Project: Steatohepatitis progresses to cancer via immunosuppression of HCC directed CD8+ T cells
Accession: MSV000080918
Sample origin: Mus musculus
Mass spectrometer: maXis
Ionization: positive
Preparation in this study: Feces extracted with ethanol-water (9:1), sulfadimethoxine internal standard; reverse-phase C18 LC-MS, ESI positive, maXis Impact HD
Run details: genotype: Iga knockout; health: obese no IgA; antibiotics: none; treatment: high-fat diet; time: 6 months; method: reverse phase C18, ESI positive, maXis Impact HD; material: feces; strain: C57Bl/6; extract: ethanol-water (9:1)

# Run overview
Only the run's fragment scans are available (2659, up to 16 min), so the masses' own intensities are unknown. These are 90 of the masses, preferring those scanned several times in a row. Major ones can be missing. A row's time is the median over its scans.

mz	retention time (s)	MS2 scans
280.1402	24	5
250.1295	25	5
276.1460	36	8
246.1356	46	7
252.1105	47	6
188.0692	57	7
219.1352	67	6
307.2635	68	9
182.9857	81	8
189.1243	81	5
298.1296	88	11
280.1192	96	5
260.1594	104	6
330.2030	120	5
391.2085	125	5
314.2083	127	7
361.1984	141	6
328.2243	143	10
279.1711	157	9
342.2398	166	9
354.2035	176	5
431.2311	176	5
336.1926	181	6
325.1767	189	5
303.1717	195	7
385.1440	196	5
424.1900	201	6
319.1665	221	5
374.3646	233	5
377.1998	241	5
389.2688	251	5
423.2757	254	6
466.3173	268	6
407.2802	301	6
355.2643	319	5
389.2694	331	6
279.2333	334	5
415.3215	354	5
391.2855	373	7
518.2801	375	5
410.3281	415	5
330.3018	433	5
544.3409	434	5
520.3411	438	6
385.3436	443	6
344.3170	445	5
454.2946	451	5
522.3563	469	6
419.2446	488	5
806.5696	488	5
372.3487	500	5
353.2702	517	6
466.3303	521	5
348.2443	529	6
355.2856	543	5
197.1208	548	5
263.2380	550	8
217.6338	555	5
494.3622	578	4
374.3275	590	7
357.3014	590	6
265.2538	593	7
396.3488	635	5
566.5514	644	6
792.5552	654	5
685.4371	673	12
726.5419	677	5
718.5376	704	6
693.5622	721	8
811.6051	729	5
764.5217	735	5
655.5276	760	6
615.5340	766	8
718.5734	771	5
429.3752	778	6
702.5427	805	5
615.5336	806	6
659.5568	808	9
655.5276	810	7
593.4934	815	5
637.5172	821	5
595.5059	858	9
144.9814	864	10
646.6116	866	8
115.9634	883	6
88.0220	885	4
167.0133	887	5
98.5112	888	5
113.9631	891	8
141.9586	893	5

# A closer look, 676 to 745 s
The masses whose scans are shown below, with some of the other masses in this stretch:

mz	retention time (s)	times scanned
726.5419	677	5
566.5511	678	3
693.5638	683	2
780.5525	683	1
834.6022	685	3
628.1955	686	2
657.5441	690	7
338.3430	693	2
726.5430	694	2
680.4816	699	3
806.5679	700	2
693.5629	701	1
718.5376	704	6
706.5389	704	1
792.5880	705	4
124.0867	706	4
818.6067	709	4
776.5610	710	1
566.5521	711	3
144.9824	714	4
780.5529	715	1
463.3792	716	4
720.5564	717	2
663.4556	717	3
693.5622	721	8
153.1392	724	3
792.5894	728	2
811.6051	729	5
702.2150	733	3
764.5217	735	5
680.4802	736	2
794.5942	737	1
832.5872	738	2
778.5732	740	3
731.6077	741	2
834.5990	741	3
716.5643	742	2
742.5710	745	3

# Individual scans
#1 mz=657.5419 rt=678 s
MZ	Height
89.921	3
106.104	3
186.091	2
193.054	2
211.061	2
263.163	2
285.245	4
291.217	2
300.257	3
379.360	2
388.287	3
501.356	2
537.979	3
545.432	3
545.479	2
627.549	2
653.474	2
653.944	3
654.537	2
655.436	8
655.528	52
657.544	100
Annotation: Tentative composition C40H74NaO5+. A better scan would help confirm this.

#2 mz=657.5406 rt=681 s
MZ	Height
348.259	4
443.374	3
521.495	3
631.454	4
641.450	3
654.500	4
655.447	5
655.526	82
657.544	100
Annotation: Tentative composition C40H74NaO5+. A better scan would help confirm this.

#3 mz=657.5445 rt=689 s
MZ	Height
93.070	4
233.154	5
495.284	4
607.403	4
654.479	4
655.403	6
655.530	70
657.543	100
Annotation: Tentative composition C40H74NaO5+. A better scan would help confirm this.

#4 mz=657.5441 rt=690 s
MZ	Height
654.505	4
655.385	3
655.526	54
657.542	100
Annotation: Tentative composition C40H74NaO5+. A better scan would help confirm this.

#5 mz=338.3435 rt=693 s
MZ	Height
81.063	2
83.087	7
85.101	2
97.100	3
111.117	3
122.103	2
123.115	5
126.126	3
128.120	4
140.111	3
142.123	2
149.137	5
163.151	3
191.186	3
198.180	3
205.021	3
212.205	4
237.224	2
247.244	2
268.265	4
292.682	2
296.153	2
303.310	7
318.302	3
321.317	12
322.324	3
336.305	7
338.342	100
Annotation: Tentative composition C22H44NO+.

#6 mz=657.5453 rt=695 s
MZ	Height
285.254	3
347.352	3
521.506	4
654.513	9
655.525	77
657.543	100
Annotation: Tentative composition C40H74NaO5+. A better scan would help confirm this.

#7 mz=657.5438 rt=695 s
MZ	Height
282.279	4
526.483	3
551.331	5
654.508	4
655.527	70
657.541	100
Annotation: Tentative composition C40H74NaO5+. A better scan would help confirm this.

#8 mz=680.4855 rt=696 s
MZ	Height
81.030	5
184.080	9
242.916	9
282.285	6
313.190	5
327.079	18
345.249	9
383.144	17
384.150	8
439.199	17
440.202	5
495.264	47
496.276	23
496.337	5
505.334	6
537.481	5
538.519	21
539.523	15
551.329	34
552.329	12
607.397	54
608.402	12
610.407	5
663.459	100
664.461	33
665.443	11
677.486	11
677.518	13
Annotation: Tentative composition C42H67NO4P+. A better scan would help confirm this.

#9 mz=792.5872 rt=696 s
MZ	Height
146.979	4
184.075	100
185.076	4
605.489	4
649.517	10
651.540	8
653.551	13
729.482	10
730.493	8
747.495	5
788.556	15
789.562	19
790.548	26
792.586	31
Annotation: Likely the lipid PC O-38:6 (C46H82NO7P, [M+H]+).
Fragment ions: 184.075: C12H10NO+; 605.489: C34H70O6P+ loss of C12H13NO; 653.551: C43H73O4+ loss of C3H10NO3P; 792.586: C46H83NO7P+ precursor

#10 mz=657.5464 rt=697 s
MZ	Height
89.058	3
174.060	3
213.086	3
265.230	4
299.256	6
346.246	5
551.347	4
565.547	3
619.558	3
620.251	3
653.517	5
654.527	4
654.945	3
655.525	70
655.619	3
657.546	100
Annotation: Tentative composition C40H74NaO5+. A better scan would help confirm this.

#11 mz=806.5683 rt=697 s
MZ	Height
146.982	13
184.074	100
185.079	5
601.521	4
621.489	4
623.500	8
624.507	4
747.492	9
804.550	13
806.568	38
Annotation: Composition C46H81NO8P+; not identified further.

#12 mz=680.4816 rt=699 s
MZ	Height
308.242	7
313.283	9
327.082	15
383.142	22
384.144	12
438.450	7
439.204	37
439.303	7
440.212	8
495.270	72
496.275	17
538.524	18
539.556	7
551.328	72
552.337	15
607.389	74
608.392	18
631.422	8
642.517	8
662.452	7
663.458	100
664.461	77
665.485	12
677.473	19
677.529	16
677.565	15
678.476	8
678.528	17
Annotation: Tentative composition C42H67NO4P+. A better scan would help confirm this.

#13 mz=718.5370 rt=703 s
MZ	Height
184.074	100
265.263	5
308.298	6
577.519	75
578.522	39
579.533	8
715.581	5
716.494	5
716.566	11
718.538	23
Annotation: Tentative composition C39H77NO8P+. Likely class: Glycerophospholipids. A better scan would help confirm this.
Fragment ions: 184.074: C5H15NO4P+; 577.519: C37H69O4+ loss of C2H8NO4P; 579.533: C37H71O4+ loss of C2H6NO4P; 718.538: C39H77NO8P+ precursor

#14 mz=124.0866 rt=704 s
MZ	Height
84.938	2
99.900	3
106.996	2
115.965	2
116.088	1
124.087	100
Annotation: Tentative composition C6H10N3+. A better scan would help confirm this.

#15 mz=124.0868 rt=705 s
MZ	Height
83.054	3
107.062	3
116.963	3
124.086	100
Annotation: Composition C6H10N3+; not identified further. A better scan would help confirm this.

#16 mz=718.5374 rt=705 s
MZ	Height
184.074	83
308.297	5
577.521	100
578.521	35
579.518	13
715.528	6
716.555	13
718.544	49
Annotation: Composition C39H77NO8P+; not identified further. Likely class: Glycerophospholipids. A better scan would help confirm this.
Fragment ions: 184.074: C5H15NO4P+; 577.521: C37H69O4+ loss of C2H8NO4P; 718.544: C39H77NO8P+ precursor

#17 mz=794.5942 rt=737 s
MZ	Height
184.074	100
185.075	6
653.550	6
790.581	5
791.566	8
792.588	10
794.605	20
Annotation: Tentative composition C46H83NO7P+. The selected precursor is its M+2 isotope peak.

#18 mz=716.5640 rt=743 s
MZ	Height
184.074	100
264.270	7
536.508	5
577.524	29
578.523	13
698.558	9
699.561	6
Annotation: Lipid: PC O-32:2 (C40H78NO7P, [M+H]+).
Fragment ions: 184.074: C5H15NO4P+

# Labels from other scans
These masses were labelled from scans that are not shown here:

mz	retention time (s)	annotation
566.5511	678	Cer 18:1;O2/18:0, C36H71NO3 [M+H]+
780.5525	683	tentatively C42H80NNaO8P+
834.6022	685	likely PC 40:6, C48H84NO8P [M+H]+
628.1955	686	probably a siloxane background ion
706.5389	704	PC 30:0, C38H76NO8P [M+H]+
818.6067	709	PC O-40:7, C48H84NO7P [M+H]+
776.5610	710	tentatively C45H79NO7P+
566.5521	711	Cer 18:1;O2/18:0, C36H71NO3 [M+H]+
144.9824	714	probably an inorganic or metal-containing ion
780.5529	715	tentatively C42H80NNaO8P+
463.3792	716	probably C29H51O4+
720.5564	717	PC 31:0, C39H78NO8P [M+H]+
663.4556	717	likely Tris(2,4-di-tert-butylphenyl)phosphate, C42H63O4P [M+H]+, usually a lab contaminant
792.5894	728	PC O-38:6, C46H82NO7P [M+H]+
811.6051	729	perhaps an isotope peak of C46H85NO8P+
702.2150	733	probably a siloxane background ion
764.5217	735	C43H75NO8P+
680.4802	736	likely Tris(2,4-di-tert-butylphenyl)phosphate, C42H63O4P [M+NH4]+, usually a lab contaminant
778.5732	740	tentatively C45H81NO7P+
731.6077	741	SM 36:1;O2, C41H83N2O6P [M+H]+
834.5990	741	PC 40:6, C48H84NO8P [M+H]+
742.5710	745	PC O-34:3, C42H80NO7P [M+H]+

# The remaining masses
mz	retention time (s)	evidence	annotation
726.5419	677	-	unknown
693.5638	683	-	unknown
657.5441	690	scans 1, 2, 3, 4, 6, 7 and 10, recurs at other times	tentatively C40H74NaO5+ (perhaps background, or a peak's tail)
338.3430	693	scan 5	tentatively C22H44NO+
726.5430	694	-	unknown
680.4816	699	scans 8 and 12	tentatively C42H67NO4P+
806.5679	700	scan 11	probably C46H81NO8P+
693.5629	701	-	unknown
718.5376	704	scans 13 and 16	tentatively C39H77NO8P+
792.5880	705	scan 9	likely PC O-38:6, C46H82NO7P [M+H]+
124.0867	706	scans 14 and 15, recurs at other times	tentatively C6H10N3+ (perhaps background, or a peak's tail)
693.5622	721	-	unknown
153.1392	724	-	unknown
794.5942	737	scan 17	perhaps an isotope peak of C46H83NO7P+
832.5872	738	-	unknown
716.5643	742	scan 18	PC O-32:2, C40H78NO7P [M+H]+